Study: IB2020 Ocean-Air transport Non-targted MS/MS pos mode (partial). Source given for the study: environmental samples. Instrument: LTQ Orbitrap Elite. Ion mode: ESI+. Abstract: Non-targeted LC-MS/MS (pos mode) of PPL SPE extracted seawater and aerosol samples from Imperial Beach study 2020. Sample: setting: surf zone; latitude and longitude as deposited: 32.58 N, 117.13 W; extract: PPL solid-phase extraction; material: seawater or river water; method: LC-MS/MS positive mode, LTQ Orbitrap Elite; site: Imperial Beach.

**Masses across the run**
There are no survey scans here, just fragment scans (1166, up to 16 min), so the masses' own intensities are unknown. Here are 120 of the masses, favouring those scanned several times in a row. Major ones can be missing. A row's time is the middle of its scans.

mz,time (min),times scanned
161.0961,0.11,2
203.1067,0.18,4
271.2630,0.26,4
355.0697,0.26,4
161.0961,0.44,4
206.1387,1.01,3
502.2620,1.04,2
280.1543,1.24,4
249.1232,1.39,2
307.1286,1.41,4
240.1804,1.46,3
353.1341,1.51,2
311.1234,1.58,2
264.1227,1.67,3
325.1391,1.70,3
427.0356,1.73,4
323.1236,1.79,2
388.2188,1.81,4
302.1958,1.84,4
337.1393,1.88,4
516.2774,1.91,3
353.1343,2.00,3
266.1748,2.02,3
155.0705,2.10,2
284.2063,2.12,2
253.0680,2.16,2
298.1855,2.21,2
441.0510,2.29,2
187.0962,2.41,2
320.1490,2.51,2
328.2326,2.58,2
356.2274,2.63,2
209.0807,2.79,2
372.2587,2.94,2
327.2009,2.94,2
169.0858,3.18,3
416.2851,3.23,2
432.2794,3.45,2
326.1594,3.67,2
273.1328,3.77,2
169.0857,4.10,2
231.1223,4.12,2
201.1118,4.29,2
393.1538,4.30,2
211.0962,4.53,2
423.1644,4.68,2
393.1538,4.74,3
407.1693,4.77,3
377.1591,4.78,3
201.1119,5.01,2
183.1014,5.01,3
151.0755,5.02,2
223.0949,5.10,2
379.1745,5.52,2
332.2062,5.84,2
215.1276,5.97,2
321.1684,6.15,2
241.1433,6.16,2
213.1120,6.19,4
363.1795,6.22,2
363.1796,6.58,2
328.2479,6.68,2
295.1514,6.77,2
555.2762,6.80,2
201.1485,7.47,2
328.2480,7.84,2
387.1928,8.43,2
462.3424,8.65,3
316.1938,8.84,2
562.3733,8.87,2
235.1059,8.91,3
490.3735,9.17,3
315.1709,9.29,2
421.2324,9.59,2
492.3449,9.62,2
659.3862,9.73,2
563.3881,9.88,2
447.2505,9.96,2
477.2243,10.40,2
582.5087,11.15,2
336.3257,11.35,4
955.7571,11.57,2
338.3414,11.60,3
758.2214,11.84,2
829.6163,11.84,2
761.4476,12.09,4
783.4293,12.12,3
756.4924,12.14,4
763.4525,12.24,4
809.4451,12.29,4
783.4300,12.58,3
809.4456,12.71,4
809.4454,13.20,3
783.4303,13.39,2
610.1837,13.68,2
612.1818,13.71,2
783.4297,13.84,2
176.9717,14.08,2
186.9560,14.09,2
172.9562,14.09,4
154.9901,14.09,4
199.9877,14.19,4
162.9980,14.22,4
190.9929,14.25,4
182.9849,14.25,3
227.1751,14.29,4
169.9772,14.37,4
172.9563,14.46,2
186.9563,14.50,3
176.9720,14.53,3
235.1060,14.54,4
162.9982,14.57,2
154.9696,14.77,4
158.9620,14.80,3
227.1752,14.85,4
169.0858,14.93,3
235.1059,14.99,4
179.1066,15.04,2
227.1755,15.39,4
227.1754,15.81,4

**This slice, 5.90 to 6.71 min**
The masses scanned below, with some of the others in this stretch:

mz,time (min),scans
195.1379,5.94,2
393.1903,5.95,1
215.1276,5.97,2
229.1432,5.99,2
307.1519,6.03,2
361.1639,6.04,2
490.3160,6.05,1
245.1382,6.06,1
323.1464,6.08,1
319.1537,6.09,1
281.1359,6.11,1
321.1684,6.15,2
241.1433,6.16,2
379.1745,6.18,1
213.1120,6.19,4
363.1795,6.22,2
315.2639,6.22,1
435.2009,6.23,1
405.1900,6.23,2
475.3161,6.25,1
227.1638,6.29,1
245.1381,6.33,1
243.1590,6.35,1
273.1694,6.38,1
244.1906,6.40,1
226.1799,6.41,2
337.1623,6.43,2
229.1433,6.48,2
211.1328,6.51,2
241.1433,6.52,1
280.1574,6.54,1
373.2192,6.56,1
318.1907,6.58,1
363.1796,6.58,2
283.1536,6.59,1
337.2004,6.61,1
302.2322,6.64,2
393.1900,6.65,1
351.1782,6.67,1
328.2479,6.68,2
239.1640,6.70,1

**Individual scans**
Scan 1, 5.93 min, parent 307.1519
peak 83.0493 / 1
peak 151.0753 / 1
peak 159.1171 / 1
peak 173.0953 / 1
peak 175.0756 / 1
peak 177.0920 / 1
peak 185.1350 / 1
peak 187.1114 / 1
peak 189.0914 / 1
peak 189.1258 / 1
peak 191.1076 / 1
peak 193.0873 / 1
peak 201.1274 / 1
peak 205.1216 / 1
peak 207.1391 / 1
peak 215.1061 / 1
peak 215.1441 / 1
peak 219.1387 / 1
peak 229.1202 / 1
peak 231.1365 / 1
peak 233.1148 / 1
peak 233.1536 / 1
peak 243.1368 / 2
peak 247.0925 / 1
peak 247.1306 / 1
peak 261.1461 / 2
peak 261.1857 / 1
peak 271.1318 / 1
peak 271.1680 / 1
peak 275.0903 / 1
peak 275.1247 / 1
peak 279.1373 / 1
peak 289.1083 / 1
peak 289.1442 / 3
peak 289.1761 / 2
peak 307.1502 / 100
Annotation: Mass differences fit CH4O to 275.1247, CH2O2 to 261.1461, C2H4O2 to 247.1306. No confident formula. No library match.

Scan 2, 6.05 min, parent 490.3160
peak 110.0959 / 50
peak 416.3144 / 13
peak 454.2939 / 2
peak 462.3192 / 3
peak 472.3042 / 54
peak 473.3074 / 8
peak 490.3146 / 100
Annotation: Ion formula probably C28H44NO6+. Estimated probability 0.62.
Fragment ions:
- 490.3146 precursor
- 472.3042 C28H42NO5+ (loss of H2O)
- 462.3192 C27H44NO5+ (loss of CO)
- 454.2939 C28H40NO4+ (loss of 2 H2O)
- 416.3144 C26H42NO3+ (loss of C2H2O3)
- 110.0959 C7H12N+

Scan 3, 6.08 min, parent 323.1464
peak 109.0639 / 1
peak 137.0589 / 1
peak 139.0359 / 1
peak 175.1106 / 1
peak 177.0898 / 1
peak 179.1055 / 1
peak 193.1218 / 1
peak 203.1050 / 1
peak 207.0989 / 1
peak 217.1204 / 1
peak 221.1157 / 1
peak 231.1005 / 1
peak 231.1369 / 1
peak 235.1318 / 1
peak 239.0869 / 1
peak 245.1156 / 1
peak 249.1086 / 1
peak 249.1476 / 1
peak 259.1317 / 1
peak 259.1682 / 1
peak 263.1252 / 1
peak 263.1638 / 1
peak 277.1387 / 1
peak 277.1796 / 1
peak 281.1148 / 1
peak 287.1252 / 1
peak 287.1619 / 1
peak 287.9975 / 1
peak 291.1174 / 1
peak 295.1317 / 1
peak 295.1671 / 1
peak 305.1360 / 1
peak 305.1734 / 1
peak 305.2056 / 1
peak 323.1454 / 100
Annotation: Ion formula C15H24NaO6+; adduct and structure open. Estimated probability 0.92.
Fragment ions:
- 323.1454 precursor
- 277.1387 C14H22NaO4+ (loss of CH2O2)
- 249.1476 C15H21O3+
- 249.1086 C12H18NaO4+ (loss of C3H6O2)
- 245.1156 C15H17O3+
- 239.0869 C10H16NaO5+ (loss of C5H8O)
- 235.1318 C14H19O3+
- 231.1369 C15H19O2+
- 231.1005 C14H15O3+
- 221.1157 C13H17O3+
- 217.1204 C14H17O2+
- 207.0989 C10H16NaO3+ (loss of C5H8O3)
- 203.1050 C13H15O2+
- 193.1218 C12H17O2+ (loss of C3H7NaO4)
- 179.1055 C11H15O2+ (loss of C4H9NaO4)
- 177.0898 C11H13O2+
- 175.1106 C12H15O+
- 139.0359 C5H8NaO3+ (loss of C10H16O3)
- 137.0589 C8H9O2+ (loss of C7H15NaO4)
- 109.0639 C7H9O+

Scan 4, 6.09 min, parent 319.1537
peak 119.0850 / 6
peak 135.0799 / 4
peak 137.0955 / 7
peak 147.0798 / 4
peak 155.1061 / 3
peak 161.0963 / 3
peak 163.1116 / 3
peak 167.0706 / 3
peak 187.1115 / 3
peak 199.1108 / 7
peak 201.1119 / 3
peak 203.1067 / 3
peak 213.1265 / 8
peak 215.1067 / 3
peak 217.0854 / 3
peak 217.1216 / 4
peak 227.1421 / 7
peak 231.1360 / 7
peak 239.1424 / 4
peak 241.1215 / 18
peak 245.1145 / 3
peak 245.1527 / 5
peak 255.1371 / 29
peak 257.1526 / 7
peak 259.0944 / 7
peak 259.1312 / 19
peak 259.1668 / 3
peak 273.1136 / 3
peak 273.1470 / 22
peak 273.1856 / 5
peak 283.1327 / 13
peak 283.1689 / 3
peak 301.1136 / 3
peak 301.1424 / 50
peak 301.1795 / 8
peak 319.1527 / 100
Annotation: C18H23O5+; most likely C18H22O5 as [M+H]+. No structure assigned. Estimated probability 0.87.
Fragment ions:
- 319.1527 precursor
- 301.1424 C18H21O4+ (loss of H2O)
- 273.1470 C17H21O3+ (loss of CH2O2)
- 259.1312 C16H19O3+ (loss of C2H4O2)
- 259.0944 C15H15O4+ (loss of C3H8O)
- 257.1526 C17H21O2+ (loss of CH2O3)
- 255.1371 C17H19O2+ (loss of CH2O2 + H2O)
- 245.1527 C16H21O2+ (loss of C2H2O3)
- 241.1215 C16H17O2+ (loss of C2H6O3)
- 239.1424 C17H19O+ (loss of CH4O4)
- 231.1360 C15H19O2+ (loss of C3H4O3)
- 227.1421 C16H19O+ (loss of C2H4O4)
- 217.1216 C14H17O2+ (loss of C4H6O3)
- 217.0854 C13H13O3+ (loss of C5H10O2)
- 213.1265 C15H17O+ (loss of C3H6O4)
- 201.1119 C10H17O4+ (loss of C8H6O)
- 199.1108 C14H15O+ (loss of C4H8O4)
- 187.1115 C13H15O+ (loss of C5H8O4)
- 163.1116 C11H15O+ (loss of C7H8O4)
- 155.1061 C9H15O2+ (loss of C9H8O3)
- 147.0798 C10H11O+ (loss of C8H12O4)
- 137.0955 C9H13O+ (loss of C9H10O4)
- 135.0799 C9H11O+ (loss of C9H12O4)
- 119.0850 C9H11+

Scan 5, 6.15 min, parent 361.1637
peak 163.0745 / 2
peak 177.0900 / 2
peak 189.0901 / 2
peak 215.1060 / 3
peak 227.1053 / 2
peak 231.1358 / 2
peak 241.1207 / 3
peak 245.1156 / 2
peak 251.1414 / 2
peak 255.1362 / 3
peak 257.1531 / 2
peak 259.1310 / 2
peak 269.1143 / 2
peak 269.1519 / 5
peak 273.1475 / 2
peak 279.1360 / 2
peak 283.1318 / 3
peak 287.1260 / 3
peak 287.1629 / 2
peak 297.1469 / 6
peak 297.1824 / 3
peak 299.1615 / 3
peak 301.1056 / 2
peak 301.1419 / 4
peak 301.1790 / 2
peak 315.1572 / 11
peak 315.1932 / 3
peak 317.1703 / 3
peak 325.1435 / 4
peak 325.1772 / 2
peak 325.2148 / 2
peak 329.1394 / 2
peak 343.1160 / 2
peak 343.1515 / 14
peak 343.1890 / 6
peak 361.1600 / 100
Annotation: Mass differences fit H2O to 343.1515, CH2O2 to 315.1572, C2H4O2 to 301.1419, CH2O2 + H2O to 297.1469. No confident formula. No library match.

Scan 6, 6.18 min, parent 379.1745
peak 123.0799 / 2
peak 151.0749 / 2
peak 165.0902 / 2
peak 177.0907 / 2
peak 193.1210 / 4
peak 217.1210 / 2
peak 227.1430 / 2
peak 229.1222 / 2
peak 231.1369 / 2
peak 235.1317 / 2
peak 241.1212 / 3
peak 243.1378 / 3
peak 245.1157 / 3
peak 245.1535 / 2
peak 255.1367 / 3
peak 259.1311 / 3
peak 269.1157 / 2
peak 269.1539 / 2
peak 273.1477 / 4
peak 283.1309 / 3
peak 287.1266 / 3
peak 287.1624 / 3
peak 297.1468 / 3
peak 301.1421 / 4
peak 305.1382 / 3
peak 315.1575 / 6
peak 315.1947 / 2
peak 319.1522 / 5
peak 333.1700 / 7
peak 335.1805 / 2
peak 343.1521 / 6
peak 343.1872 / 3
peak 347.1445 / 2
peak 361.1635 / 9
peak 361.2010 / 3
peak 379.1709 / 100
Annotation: Mass differences fit H2O to 361.1635, 2 H2O to 343.1521, C2H4O2 to 319.1522, CH2O2 + H2O to 315.1575. By mass alone: 165.0902 C10H13O2+, 151.0749 C9H11O2+, 123.0799 C8H11O+. No confident formula. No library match.

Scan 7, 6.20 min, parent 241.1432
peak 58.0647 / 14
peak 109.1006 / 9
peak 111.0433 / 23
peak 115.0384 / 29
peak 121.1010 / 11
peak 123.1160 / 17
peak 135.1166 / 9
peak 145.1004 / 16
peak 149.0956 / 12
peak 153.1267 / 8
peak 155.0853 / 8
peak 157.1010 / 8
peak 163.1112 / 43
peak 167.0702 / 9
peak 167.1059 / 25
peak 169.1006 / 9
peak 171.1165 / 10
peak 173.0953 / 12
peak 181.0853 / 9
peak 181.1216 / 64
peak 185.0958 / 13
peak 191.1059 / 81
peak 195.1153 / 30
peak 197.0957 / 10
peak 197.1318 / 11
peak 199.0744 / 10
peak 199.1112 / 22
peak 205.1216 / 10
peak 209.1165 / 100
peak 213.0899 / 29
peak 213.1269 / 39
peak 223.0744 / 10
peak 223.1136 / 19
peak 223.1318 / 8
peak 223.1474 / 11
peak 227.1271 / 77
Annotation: C13H21O4+; most likely C13H20O4 as [M+H]+. No structure assigned. Estimated probability 0.81.
Fragment ions:
- 227.1271 C12H19O4+ (loss of CH2)
- 223.1318 C13H19O3+ (loss of H2O)
- 209.1165 C12H17O3+ (loss of CH4O)
- 205.1216 C13H17O2+ (loss of 2 H2O)
- 191.1059 C12H15O2+
- 181.1216 C11H17O2+ (loss of C2H4O2)
- 181.0853 C10H13O3+ (loss of C3H8O)
- 173.0953 C12H13O+
- 169.1006 C13H13+
- 167.1059 C10H15O2+ (loss of C3H6O2)
- 167.0702 C9H11O3+ (loss of C4H10O)
- 163.1112 C11H15O+ (loss of C2H6O3)
- 157.1010 C12H13+
- 155.0853 C12H11+
- 153.1267 C10H17O+ (loss of C3H4O3)
- 149.0956 C10H13O+ (loss of C3H8O3)
- 145.1004 C11H13+
- 135.1166 C10H15+ (loss of C3H6O4)
- 123.1160 C9H15+ (loss of C4H6O4)
- 121.1010 C9H13+ (loss of C4H8O4)
- 115.0384 C5H7O3+ (loss of C8H14O)
- 111.0433 C6H7O2+ (loss of C7H14O2)
- 109.1006 C8H13+ (loss of C5H8O4)

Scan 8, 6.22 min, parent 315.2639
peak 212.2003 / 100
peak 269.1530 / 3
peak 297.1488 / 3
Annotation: [M+H]+ of C17H34N2O3, probably 2-[3-(decanoylamino)propyl-dimethylazaniumyl]acetate, CCCCCCCCCC(=O)NCCC[N+](C)(C)CC(=O)[O-]. Estimated probability 0.72.
Candidates for C17H34N2O3 [M+H]+, with the chance of each:
- 2-[3-(decanoylamino)propyl-dimethylazaniumyl]acetate, CCCCCCCCCC(=O)NCCC[N+](C)(C)CC(=O)[O-]: 72%
- not listed: 28%
Fragment ions:
- 212.2003 C13H26NO+ (piece *CCCNC(=O)CCCCCCCCC)

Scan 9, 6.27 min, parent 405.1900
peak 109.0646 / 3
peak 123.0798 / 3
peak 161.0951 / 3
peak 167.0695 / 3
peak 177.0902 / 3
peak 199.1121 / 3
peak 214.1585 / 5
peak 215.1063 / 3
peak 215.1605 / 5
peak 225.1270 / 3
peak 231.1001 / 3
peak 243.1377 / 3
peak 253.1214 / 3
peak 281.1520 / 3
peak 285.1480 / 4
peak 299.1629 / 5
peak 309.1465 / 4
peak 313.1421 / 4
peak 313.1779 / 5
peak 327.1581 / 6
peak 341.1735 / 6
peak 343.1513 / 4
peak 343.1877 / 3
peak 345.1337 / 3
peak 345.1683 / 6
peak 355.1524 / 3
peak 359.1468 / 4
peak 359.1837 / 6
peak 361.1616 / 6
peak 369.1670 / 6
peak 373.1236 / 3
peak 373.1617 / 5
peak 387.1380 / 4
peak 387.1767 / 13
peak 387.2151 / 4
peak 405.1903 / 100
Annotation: C22H29O7+; most likely C22H28O7 as [M+H]+. No structure assigned. Estimated probability 0.93. Class: Prenol lipids.
Fragment ions:
- 405.1903 precursor
- 373.1617 C21H25O6+ (loss of CH4O)
- 369.1670 C22H25O5+ (loss of 2 H2O)
- 361.1616 C20H25O6+ (loss of C2H4O)
- 359.1837 C21H27O5+ (loss of CH2O2)
- 359.1468 C20H23O6+ (loss of C2H6O)
- 355.1524 C21H23O5+
- 345.1683 C20H25O5+ (loss of C2H4O2)
- 343.1877 C21H27O4+ (loss of CH2O3)
- 343.1513 C20H23O5+ (loss of C2H6O2)
- 341.1735 C21H25O4+ (loss of CH2O2 + H2O)
- 327.1581 C20H23O4+ (loss of C2H6O3)
- 313.1779 C20H25O3+ (loss of C2H4O4)
- 313.1421 C19H21O4+ (loss of C3H8O3)
- 309.1465 C20H21O3+
- 299.1629 C19H23O3+ (loss of C3H6O4)
- 285.1480 C18H21O3+ (loss of C4H8O4)
- 281.1520 C19H21O2+ (loss of C3H8O5)
- 253.1214 C17H17O2+ (loss of C5H12O5)
- 243.1377 C16H19O2+ (loss of C6H10O5)
- 231.1001 C14H15O3+ (loss of C8H14O4)
- 225.1270 C16H17O+ (loss of C6H12O6)
- 215.1063 C14H15O2+ (loss of C8H14O5)
- 177.0902 C11H13O2+
- 167.0695 C9H11O3+
- 161.0951 C11H13O+
- 123.0798 C8H11O+
- 109.0646 C7H9O+

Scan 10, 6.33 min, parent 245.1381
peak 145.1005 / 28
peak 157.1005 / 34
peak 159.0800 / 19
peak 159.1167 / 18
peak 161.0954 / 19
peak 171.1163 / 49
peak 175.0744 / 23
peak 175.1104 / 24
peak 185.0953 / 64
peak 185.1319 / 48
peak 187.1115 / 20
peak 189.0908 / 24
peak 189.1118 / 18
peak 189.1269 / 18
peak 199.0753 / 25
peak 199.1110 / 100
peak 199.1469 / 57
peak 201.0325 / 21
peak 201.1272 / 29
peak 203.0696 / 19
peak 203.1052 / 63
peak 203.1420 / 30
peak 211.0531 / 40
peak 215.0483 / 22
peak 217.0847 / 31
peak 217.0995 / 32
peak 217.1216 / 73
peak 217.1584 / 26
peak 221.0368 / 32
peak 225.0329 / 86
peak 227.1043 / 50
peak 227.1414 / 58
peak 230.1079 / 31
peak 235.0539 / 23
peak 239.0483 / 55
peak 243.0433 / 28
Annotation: No confident formula. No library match.

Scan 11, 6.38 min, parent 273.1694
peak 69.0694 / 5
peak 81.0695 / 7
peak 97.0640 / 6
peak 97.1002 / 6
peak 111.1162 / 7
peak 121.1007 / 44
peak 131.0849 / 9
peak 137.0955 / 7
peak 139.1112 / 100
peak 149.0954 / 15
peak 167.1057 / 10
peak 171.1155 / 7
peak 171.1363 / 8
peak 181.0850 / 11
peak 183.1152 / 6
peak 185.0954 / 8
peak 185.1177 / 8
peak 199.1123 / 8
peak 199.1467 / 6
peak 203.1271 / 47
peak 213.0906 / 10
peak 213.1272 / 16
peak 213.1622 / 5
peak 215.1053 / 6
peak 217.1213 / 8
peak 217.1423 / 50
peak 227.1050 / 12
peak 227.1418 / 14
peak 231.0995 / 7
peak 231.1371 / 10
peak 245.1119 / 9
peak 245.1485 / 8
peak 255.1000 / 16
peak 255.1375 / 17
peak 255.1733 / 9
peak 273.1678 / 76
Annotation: C14H25O5+; most likely C14H24O5 as [M+H]+. No structure assigned. Estimated probability 0.76.
Candidates for C14H24O5 [M+H]+, with the chance of each:
- 10-[(E)-4-hydroxybut-2-enoxy]-10-oxodecanoic acid, O=C(O)CCCCCCCCC(=O)OCC=CCO: 10%
- not listed: 90%
Fragment ions:
- 273.1678 precursor
- 217.1423 C11H21O4+ (loss of C3H4O)
- 203.1271 C10H19O4+ (loss of C4H6O)
- 185.0954 C13H13O+
- 183.1152 C14H15+
- 171.1363 C10H19O2+ (loss of C4H6O3)
- 171.1155 C13H15+
- 167.1057 C10H15O2+ (loss of C4H10O3)
- 149.0954 C10H13O+
- 139.1112 C9H15O+ (loss of C5H10O4)
- 137.0955 C9H13O+ (loss of C5H12O4)
- 131.0849 C10H11+
- 121.1007 C9H13+ (loss of C5H12O5)
- 111.1162 C8H15+ (loss of C6H10O5)
- 97.1002 C7H13+ (loss of C7H12O5)
- 97.0640 C6H9O+ (loss of C8H16O4)
- 81.0695 C6H9+ (loss of C8H16O5)
- 69.0694 C5H9+

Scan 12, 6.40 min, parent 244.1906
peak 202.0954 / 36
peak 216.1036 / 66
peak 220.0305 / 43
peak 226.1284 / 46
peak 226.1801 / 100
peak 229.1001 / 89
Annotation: Ion formula C13H26NO3+; adduct and structure open. A better scan would help confirm this.

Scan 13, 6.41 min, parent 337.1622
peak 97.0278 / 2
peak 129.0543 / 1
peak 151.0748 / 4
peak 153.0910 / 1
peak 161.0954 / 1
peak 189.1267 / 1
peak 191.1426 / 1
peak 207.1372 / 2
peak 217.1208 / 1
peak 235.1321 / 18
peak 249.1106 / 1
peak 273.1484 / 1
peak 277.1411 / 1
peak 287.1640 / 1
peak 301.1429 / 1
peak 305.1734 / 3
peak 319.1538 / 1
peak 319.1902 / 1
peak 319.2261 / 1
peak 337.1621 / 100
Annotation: By mass alone: 151.0748 C9H11O2+, 129.0543 C6H9O3+, 97.0278 C5H5O2+. Ranked ion formulas (unconfirmed): C16H26NaO6+ 0.12. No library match.

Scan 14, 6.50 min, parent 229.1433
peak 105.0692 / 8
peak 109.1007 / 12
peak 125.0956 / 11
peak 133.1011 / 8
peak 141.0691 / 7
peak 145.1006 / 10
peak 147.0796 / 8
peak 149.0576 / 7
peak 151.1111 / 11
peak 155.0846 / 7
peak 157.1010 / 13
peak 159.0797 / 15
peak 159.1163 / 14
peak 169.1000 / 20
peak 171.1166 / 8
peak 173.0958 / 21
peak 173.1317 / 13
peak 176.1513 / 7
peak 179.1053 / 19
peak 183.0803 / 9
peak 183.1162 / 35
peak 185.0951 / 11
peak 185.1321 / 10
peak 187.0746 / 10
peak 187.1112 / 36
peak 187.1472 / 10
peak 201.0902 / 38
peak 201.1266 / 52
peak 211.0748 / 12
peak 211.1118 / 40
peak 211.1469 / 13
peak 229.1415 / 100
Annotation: Ion formula C12H21O4+; adduct and structure open. A better scan would help confirm this.

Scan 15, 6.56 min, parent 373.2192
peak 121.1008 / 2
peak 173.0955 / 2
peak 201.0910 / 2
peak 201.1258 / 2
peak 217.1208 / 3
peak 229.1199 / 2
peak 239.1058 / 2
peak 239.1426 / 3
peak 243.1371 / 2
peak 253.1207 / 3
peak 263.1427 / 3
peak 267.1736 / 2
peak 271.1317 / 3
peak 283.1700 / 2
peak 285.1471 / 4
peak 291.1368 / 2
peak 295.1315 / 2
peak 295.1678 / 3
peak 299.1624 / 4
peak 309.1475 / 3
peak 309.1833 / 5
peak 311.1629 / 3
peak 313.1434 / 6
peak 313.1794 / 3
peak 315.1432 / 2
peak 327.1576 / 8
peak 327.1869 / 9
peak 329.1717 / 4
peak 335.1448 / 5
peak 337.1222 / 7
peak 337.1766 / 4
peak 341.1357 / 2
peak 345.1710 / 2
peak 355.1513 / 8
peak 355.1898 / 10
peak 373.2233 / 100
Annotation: By mass alone: 121.1008 C9H13+. No confident formula. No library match.

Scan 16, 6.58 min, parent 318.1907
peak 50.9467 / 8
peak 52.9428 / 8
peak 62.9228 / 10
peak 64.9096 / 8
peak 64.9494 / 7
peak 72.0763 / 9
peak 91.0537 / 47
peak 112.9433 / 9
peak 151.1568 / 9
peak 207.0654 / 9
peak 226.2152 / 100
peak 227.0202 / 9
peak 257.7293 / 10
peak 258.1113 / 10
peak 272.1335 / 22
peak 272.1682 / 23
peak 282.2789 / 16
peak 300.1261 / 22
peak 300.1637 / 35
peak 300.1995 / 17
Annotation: Ion formula probably C15H28NO6+. This ion alone may not settle the call.

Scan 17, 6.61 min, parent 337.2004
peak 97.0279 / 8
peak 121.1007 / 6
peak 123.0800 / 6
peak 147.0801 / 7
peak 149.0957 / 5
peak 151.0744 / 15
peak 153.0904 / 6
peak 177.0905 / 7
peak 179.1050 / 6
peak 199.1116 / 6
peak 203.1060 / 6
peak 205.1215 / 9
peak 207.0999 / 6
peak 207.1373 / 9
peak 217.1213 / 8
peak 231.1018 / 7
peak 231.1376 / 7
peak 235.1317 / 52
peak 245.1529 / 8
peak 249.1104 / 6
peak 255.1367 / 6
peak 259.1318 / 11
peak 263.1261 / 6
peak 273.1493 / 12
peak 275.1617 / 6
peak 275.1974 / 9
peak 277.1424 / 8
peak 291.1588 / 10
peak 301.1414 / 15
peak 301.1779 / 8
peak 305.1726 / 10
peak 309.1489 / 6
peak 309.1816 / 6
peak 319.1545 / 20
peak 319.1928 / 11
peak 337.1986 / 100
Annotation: C19H29O5+; most likely C19H28O5 as [M+H]+. No structure assigned. A better scan would help confirm this. Estimated probability 0.78.
Fragment ions:
- 337.1986 precursor
- 305.1726 C18H25O4+ (loss of CH4O)
- 301.1779 C19H25O3+ (loss of 2 H2O)
- 277.1424 C16H21O4+ (loss of C3H8O)
- 263.1261 C15H19O4+ (loss of C4H10O)
- 259.1318 C16H19O3+
- 255.1367 C17H19O2+
- 249.1104 C14H17O4+ (loss of C5H12O)
- 245.1529 C16H21O2+ (loss of C3H8O3)
- 235.1317 C14H19O3+ (loss of C5H10O2)
- 231.1376 C15H19O2+ (loss of C4H10O3)
- 217.1213 C14H17O2+ (loss of C5H12O3)
- 207.1373 C13H19O2+ (loss of C6H10O3)
- 207.0999 C12H15O3+ (loss of C7H14O2)
- 205.1215 C13H17O2+ (loss of C6H12O3)
- 203.1060 C13H15O2+ (loss of C6H14O3)
- 179.1050 C11H15O2+ (loss of C8H14O3)
- 177.0905 C11H13O2+ (loss of C8H16O3)
- 153.0904 C9H13O2+ (loss of C10H16O3)
- 151.0744 C9H11O2+ (loss of C10H18O3)
- 149.0957 C10H13O+ (loss of C9H16O4)
- 147.0801 C10H11O+ (loss of C9H18O4)
- 123.0800 C8H11O+
- 121.1007 C9H13+
- 97.0279 C5H5O2+

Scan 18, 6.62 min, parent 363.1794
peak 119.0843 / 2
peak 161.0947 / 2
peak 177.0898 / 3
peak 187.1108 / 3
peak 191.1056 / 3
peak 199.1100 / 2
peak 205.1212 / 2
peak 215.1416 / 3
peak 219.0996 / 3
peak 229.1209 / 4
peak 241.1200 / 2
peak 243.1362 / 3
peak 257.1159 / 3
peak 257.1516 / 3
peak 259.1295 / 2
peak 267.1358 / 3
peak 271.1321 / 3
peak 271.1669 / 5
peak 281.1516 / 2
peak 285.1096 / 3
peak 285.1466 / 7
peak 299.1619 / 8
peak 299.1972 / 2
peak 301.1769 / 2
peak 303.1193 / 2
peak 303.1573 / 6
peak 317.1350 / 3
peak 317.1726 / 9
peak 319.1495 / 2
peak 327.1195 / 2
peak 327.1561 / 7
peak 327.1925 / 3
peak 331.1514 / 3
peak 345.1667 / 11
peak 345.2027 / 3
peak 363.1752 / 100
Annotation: Mass differences fit H2O to 345.1667, 2 H2O to 327.1561, CH2O2 to 317.1726, CH2O2 + H2O to 299.1619. No confident formula. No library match.

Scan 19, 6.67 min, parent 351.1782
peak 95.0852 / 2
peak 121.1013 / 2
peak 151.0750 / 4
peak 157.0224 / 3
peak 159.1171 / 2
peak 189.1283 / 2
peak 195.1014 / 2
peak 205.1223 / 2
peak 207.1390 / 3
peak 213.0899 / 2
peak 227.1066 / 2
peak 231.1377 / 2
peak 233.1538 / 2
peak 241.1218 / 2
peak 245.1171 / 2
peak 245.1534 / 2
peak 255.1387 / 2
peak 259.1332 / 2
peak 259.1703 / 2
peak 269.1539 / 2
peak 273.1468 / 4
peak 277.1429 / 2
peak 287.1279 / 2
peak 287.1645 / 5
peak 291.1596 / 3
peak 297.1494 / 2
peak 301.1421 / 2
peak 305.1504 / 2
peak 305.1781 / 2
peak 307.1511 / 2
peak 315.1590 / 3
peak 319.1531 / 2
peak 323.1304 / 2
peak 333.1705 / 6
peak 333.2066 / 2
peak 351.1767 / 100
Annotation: Ion formula probably C17H28NaO6+. A better scan would help confirm this.

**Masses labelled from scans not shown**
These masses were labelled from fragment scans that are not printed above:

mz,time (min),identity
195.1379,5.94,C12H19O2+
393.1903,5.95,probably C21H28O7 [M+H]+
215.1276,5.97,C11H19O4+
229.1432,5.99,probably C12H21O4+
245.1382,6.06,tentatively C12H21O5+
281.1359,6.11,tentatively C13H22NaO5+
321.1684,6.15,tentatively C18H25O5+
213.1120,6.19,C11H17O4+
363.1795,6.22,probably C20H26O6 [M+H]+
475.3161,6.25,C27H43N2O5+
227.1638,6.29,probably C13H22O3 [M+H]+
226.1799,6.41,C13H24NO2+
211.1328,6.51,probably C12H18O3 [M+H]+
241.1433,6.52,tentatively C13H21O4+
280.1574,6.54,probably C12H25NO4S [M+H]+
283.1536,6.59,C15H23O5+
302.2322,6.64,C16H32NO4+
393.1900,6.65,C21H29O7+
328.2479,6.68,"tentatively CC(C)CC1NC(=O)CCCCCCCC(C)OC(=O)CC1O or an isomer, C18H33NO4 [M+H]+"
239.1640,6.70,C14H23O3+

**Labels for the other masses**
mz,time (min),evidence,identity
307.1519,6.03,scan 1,unknown
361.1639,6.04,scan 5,unknown
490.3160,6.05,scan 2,tentatively C28H44NO6+
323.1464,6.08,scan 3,C15H24NaO6+
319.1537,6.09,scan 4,probably C18H22O5 [M+H]+
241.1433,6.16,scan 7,probably C13H20O4 [M+H]+
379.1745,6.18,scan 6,unknown
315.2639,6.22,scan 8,"likely 2-[3-(decanoylamino)propyl-dimethylazaniumyl]acetate, C17H34N2O3 [M+H]+, usually a lab contaminant"
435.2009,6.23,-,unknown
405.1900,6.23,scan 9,probably C22H28O7 [M+H]+
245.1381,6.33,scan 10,unknown
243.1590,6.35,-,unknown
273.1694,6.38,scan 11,probably C14H24O5 [M+H]+
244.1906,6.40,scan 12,probably C13H26NO3+
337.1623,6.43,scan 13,unknown
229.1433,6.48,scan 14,probably C12H21O4+
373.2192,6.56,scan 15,unknown
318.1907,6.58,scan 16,tentatively C15H28NO6+
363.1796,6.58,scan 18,unknown
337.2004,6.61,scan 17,probably C19H28O5 [M+H]+
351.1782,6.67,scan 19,tentatively C17H28NaO6+